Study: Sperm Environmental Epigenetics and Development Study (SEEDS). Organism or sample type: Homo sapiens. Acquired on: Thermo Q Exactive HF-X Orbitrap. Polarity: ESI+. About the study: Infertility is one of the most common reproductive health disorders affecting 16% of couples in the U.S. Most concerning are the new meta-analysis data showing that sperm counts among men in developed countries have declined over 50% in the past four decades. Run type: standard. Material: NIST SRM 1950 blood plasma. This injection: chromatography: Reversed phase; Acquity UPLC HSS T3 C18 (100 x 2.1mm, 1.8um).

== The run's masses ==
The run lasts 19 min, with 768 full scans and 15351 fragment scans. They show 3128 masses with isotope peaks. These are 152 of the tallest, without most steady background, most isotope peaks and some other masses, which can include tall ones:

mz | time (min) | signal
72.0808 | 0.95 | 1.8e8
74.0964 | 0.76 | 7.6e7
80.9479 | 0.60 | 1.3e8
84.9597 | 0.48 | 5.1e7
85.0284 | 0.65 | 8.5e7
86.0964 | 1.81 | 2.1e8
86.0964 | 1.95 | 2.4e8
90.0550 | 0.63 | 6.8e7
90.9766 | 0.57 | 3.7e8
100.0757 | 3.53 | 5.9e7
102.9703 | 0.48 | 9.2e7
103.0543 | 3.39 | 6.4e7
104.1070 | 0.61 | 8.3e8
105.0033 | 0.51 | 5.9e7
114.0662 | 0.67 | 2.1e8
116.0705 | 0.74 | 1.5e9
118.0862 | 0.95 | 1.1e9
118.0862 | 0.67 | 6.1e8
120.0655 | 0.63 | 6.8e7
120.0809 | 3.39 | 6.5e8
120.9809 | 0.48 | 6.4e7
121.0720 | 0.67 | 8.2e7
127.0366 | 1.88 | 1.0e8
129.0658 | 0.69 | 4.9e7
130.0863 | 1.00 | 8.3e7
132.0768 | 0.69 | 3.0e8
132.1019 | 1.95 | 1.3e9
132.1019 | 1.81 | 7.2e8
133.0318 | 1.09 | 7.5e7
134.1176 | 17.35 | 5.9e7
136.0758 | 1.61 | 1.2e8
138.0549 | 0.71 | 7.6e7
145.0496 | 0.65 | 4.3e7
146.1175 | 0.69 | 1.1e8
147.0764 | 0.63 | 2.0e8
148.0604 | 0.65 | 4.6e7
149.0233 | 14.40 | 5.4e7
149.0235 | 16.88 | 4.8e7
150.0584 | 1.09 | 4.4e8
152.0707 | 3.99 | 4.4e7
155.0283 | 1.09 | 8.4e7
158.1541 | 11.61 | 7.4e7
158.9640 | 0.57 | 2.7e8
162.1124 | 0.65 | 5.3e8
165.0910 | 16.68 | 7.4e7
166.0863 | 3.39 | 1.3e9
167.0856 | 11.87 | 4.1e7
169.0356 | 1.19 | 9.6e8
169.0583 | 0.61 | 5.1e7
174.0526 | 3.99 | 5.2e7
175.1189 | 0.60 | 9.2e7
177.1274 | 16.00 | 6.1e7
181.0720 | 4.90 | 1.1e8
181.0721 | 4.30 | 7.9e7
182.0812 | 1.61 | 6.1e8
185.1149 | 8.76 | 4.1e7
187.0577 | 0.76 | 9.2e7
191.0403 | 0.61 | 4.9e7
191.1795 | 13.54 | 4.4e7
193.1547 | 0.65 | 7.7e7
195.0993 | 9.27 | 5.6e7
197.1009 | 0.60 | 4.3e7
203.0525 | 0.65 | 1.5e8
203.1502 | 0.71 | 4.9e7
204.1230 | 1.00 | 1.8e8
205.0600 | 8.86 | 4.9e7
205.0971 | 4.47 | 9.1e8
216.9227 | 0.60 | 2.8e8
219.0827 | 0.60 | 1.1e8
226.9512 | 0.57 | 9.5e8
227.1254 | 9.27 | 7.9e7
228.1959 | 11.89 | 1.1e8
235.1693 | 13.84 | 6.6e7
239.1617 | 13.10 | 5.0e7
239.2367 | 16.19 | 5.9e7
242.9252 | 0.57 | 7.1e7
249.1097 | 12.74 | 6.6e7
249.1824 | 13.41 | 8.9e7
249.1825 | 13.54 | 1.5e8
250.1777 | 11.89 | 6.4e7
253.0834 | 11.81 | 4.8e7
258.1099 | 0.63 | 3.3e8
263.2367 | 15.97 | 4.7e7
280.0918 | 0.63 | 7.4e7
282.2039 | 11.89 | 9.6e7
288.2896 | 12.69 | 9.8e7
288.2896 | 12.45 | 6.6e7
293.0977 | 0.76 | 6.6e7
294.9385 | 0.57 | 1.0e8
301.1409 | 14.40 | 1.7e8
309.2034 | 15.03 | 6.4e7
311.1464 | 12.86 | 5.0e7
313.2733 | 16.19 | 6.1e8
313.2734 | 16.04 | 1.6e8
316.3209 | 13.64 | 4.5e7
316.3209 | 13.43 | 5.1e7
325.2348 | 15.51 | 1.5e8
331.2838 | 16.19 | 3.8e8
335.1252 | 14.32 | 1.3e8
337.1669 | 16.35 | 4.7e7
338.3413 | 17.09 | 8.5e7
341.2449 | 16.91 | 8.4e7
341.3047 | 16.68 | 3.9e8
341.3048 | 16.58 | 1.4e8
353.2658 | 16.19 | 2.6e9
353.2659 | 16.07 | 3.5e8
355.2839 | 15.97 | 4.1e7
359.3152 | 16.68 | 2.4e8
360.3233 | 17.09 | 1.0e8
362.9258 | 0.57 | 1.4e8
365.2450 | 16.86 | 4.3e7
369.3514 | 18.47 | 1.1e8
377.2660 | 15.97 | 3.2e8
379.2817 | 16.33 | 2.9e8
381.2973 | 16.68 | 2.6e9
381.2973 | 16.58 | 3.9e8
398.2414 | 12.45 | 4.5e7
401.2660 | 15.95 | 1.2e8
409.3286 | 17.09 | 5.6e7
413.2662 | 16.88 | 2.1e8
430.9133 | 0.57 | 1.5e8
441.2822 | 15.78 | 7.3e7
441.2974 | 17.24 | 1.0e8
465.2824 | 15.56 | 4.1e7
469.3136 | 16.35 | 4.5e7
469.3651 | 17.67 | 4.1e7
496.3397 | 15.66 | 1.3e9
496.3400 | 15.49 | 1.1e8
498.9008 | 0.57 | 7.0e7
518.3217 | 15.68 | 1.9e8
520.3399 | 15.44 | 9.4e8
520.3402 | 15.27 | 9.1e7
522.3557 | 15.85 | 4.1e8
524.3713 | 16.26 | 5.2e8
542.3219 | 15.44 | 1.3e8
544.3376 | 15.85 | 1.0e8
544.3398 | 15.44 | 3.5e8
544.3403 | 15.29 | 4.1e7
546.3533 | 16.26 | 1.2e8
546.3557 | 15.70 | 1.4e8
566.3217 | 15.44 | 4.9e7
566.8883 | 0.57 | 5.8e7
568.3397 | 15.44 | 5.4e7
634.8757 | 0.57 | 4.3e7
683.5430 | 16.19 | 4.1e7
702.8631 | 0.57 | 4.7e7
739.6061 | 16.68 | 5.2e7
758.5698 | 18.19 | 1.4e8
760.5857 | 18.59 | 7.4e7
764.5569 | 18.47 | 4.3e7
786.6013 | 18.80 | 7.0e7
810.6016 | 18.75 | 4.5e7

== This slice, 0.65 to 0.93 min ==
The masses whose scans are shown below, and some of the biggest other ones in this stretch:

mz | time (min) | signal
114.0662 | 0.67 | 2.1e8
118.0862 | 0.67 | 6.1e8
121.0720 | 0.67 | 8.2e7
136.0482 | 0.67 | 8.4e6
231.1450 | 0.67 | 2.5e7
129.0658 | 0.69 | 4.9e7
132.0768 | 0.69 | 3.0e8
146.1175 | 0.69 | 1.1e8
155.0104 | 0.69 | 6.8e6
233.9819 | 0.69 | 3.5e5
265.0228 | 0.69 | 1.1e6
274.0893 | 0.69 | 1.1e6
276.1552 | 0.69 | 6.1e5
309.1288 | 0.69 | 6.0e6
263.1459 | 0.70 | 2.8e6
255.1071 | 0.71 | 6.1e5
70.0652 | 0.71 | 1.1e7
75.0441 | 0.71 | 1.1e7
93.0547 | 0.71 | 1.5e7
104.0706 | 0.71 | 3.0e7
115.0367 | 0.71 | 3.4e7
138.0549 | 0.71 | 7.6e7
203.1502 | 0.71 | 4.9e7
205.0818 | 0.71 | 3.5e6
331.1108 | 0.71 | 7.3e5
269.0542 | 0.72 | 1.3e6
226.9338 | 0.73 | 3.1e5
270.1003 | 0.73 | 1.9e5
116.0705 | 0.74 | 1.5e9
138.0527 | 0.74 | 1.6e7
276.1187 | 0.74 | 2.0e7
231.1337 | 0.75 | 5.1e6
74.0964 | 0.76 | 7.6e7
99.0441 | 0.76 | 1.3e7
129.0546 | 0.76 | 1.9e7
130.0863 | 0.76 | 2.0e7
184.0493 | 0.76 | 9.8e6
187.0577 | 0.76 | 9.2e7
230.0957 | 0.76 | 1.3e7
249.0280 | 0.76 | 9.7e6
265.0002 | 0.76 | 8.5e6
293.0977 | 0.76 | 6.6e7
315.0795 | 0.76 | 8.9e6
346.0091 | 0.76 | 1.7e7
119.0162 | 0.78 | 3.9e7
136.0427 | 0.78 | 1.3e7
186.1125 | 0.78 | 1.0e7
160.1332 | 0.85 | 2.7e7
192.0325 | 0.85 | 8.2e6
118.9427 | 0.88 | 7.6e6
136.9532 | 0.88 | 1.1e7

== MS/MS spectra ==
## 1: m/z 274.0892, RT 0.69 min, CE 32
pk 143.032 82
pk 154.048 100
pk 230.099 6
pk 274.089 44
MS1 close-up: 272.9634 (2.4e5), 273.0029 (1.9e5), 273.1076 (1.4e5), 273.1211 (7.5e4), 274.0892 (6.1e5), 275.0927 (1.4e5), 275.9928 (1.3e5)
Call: [M+Na]+ of C9H17NO7, probably CC(NC(C=O)C(O)C(O)C(O)CO)C(=O)O. Estimated probability 0.81.
Candidates for C9H17NO7 [M+Na]+, with the chance of each: CC(NC(C=O)C(O)C(O)C(O)CO)C(=O)O (0.81) | CC(NC1C(O)OC(CO)C(O)C1O)C(=O)O (in silico) (0.03) | not listed (0.16)

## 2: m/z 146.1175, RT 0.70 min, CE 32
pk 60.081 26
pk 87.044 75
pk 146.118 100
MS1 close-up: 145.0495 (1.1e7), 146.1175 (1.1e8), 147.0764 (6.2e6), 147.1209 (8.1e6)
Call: Fragment formulas: 87.044 C4H7O2+, 60.081 C3H10N+. Ion formula C7H16NO2+; adduct and structure open. Estimated probability 1.00.

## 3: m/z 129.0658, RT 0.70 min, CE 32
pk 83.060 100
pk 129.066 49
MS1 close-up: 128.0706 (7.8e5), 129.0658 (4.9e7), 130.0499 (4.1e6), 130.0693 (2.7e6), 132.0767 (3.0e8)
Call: Ion formula C5H9N2O2+; adduct and structure open. Estimated probability 1.00. Likely class: Carboxylic acids and derivatives.

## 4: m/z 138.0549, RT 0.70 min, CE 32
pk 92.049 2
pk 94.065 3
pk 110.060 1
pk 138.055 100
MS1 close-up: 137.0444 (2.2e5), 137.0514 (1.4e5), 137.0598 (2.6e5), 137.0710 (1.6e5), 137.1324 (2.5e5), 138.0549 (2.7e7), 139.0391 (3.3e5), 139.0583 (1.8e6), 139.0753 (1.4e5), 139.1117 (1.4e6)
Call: Ion formula C7H8NO2+; adduct and structure open. Estimated probability 1.00.

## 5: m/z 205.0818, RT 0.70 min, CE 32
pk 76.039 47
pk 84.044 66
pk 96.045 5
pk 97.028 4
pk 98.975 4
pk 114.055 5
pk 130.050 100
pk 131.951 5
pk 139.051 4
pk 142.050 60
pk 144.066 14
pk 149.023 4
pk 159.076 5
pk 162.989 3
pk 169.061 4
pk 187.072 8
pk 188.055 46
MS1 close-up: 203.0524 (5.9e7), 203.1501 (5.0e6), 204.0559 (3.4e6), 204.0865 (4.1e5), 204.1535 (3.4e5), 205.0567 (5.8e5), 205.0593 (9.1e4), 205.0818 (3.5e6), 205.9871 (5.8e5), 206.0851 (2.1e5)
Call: C7H12N2O5, seen as [M+H]+. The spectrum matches Glutamylglycine, NC(CCC(=O)NCC(=O)O)C(=O)O (MSI level 2).

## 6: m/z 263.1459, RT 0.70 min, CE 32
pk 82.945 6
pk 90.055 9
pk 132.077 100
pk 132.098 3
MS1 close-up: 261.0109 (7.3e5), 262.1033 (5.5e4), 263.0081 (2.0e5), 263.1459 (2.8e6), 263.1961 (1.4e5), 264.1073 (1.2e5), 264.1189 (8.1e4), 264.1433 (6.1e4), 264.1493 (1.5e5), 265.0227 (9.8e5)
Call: Ion formula C8H19N6O4+; adduct and structure open. Estimated probability 1.00.

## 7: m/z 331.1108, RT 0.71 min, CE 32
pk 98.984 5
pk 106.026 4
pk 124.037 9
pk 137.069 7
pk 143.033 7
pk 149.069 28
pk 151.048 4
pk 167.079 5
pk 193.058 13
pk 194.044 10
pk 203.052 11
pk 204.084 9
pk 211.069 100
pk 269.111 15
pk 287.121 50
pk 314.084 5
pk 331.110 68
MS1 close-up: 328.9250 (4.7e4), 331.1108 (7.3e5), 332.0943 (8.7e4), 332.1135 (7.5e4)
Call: Assigned product ions: 287.121 C10H20N2NaO6+, 269.111 C10H18N2NaO5+, 211.069 C7H12N2NaO4+, 149.069 C6H10N2NaO+. C11H20N2NaO8+; most likely C11H20N2O8 as [M+Na]+. No structure assigned. Estimated probability 0.98. Likely class: Carboxylic acids and derivatives.
Candidates for C11H20N2O8 [M+Na]+, with the chance of each: NC(=O)CCC(NC(C=O)C(O)C(O)C(O)CO)C(=O)O (in silico) (0.18) | not listed (0.82)

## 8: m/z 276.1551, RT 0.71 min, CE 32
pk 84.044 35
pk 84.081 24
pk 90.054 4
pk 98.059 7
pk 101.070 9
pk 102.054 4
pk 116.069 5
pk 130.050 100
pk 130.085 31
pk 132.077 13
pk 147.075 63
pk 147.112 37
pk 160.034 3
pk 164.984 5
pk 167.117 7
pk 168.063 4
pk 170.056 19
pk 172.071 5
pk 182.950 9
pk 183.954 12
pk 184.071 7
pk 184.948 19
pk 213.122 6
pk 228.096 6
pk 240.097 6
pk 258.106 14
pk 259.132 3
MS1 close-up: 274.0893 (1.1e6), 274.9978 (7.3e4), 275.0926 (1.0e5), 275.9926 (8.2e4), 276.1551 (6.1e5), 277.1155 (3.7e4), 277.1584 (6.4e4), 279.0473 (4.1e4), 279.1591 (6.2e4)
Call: Precursor loses C5H7NO3 to 147.112. C11H22N3O5+; most likely C11H21N3O5 as [M+H]+. No structure assigned.

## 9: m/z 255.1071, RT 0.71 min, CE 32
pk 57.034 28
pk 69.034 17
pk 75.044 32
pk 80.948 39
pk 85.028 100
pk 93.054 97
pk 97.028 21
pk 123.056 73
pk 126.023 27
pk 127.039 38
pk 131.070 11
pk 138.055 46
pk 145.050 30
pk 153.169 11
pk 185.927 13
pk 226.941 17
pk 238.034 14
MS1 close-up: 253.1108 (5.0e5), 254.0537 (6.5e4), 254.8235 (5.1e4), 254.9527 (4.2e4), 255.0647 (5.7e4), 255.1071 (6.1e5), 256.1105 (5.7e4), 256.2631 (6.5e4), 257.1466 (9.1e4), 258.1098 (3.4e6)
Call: C9H19O8+; most likely C9H18O8 as [M+H]+. No structure assigned. Estimated probability 0.98.
Candidates for C9H18O8 [M+H]+, with the chance of each: OCC(O)COC1OC(CO)C(O)C(O)C1O (0.47) | 2-(alpha-galactosyl)glycerol, OCC(CO)OC1OC(CO)C(O)C(O)C1O (0.23) | 6-(2,3-dihydroxypropoxymethyl)oxane-2,3,4,5-tetrol, OCC(O)COCC1OC(O)C(O)C(O)C1O (0.04) | not listed (0.26)

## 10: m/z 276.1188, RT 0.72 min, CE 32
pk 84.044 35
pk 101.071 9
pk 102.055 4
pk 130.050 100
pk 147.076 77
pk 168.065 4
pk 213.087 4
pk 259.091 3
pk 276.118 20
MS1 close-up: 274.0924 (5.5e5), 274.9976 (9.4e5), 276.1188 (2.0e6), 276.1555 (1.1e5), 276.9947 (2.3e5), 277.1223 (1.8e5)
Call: Neutral losses: C5H7NO3 (pyroglutamic acid) to 147.076. [M+H]+ of gamma-Glutamylglutamine (C10H17N3O6); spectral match. NC(=O)CCC(NC(=O)CCC(N)C(=O)O)C(=O)O Alternative with the same formula: Glu-Gln (NC(=O)CCC(NC(=O)C(N)CCC(=O)O)C(=O)O).

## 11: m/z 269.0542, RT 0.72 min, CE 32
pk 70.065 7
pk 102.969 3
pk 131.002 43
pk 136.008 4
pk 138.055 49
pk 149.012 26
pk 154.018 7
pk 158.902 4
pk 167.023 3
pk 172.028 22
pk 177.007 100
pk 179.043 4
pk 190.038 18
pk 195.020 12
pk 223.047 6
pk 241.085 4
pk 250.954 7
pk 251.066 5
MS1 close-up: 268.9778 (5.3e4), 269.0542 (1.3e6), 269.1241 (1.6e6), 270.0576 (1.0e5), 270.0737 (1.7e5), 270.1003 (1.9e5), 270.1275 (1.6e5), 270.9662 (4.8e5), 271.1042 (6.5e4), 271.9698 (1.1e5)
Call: Small ions: 138.055 C7H8NO2+, 70.065 C4H8N+. No formula scored well. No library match. The spectrum may be mixed.

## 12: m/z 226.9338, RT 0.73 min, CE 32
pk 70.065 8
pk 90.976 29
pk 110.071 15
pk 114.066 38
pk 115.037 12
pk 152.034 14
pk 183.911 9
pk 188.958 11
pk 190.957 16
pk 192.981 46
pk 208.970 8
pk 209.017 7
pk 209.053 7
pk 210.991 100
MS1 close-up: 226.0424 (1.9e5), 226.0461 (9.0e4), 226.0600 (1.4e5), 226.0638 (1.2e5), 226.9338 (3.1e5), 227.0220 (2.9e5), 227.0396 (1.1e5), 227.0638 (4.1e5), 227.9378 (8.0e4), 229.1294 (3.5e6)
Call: No formula scored well. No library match. The spectrum may be mixed.

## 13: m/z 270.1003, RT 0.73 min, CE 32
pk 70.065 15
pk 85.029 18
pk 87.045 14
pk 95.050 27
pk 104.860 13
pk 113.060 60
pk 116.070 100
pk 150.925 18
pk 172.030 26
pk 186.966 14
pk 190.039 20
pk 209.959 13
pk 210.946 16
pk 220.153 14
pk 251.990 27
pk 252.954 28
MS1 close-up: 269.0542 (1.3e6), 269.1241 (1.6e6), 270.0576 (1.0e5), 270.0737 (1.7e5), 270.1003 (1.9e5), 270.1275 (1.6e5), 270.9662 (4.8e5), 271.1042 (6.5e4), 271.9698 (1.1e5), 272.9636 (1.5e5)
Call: Small ions: 116.070 C5H10NO2+, 113.060 C6H9O2+, 87.045 C4H7O2+, 85.029 C4H5O2+, 70.065 C4H8N+. No formula scored well. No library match. The spectrum may be mixed.

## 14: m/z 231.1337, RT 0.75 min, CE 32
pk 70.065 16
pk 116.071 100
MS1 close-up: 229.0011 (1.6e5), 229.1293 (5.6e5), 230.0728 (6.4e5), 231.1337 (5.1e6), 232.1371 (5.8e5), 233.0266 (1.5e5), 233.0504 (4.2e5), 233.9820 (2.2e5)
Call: Ion formula C10H19N2O4+; adduct and structure open. Estimated probability 0.99.

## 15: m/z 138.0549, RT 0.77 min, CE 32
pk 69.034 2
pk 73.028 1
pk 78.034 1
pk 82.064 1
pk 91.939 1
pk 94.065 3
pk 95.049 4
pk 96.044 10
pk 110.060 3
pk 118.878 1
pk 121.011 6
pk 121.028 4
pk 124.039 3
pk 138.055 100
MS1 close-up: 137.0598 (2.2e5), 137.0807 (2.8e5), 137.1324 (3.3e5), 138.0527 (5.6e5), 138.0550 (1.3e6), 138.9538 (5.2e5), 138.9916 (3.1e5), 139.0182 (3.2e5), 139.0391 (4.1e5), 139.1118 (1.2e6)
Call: Ion formula C7H8NO2+; adduct and structure open. Estimated probability 1.00.

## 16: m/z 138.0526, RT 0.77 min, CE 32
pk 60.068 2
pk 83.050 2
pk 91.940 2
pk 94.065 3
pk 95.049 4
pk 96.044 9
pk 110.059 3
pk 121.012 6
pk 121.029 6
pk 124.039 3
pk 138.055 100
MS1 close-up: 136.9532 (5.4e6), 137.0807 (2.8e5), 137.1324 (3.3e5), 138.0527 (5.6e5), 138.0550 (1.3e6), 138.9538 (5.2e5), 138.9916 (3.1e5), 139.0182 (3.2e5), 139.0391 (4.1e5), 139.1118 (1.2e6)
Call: Ion formula C7H8NO2+; adduct and structure open. Estimated probability 0.92.

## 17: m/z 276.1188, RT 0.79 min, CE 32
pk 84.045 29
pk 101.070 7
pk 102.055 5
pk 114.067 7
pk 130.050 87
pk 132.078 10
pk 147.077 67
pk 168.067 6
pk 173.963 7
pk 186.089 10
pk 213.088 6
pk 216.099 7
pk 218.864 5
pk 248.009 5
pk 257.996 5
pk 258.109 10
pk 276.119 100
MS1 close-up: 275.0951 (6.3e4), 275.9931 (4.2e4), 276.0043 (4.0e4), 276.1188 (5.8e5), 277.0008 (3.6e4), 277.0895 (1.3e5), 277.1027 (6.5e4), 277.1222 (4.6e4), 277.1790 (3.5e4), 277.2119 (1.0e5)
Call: Fragment formulas: 147.077 C5H11N2O3+, 130.050 C5H8NO3+, 84.045 C4H6NO+. Ion formula C10H18N3O6+; adduct and structure open. Estimated probability 1.00.

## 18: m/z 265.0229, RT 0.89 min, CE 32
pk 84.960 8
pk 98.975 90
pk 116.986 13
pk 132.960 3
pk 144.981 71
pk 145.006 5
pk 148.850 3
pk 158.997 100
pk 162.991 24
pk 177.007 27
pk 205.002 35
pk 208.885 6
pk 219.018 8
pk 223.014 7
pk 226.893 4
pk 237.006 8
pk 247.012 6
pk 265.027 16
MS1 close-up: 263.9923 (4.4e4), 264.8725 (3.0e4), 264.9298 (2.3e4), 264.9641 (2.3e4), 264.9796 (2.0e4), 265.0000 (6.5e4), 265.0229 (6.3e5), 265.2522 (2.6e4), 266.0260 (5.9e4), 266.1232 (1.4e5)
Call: Probably not a sample metabolite as such: calcium adduct ion, CaC7H13O8+. Estimated probability 0.92.

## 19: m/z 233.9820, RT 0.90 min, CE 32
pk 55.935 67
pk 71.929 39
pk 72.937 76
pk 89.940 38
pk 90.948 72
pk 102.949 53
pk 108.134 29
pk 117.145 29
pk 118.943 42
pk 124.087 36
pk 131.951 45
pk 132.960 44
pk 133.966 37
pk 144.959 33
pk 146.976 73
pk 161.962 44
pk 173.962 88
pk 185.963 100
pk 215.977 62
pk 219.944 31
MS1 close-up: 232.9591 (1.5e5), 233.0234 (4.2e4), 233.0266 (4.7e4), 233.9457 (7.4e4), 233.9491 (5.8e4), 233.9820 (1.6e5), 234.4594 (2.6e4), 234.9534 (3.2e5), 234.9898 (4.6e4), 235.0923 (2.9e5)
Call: Reads as inorganic or metal-containing ion. Estimated probability 0.65. The spectrum may be mixed.

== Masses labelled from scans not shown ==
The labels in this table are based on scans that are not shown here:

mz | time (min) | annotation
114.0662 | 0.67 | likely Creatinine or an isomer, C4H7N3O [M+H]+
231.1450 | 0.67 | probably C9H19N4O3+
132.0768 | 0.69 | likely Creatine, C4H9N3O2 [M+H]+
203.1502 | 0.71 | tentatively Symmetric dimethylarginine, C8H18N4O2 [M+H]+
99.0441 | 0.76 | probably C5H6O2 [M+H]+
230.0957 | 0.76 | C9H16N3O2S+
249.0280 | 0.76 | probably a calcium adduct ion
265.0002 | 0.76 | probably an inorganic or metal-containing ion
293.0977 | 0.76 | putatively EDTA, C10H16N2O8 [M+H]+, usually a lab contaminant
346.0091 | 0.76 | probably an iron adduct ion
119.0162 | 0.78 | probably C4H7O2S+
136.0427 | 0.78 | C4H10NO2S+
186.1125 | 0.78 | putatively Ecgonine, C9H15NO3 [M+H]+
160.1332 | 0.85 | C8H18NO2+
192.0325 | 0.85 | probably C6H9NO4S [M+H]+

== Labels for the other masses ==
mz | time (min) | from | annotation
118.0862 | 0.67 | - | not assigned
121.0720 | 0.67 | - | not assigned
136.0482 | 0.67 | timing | probably [M+Na]+ of the molecule that gives 114.0662 (likely Creatinine or an isomer)
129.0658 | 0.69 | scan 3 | C5H9N2O2+
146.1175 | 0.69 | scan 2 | C7H16NO2+
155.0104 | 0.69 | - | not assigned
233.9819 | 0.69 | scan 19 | probably an inorganic or metal-containing ion
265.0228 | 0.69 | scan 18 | probably a calcium adduct ion
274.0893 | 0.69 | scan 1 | likely CC(NC(C=O)C(O)C(O)C(O)CO)C(=O)O, C9H17NO7 [M+Na]+
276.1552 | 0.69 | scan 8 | probably C11H21N3O5 [M+H]+
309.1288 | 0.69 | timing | probably [M+H]+ of the molecule that gives 331.1108 (C11H20N2O8)
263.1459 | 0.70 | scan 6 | C8H19N6O4+
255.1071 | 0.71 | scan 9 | probably C9H18O8 [M+H]+
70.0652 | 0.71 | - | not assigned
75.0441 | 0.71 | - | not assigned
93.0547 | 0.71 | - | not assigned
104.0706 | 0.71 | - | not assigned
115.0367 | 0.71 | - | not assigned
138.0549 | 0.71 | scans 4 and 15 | C7H8NO2+
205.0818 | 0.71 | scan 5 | putatively Glutamylglycine, C7H12N2O5 [M+H]+
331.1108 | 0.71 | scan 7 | probably C11H20N2O8 [M+Na]+
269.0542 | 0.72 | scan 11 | not assigned
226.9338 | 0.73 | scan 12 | not assigned
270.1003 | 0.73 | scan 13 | not assigned
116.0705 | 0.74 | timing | probably [M+NH4]+ of the molecule that gives 99.0441 (C5H6O2)
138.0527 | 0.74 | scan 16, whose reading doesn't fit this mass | not assigned
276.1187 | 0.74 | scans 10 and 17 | putatively gamma-Glutamylglutamine or an isomer, C10H17N3O6 [M+H]+
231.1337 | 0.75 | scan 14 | C10H19N2O4+
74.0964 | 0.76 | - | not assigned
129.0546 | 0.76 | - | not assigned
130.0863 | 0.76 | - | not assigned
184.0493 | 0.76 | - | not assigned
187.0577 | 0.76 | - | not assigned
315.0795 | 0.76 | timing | probably [M+Na]+ of the molecule that gives 293.0977 (putatively EDTA), usually a lab contaminant
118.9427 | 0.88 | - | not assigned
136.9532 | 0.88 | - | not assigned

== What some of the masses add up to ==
- At 0.67 min, 2 masses probably come from one molecule, likely Creatinine or an isomer (C4H7N3O): 114.0662 [M+H]+ and 136.0482 [M+Na]+.
- At 0.71 min, 2 masses probably come from one molecule, C11H20N2O8: 331.1108 [M+Na]+ and 309.1288 [M+H]+.
- At 0.76 min, 2 masses probably come from one molecule, putatively EDTA (C10H16N2O8), usually a lab contaminant: 293.0977 [M+H]+ and 315.0795 [M+Na]+.
- At 0.76 min, 2 masses probably come from one molecule, C5H6O2: 99.0441 [M+H]+ and 116.0705 [M+NH4]+.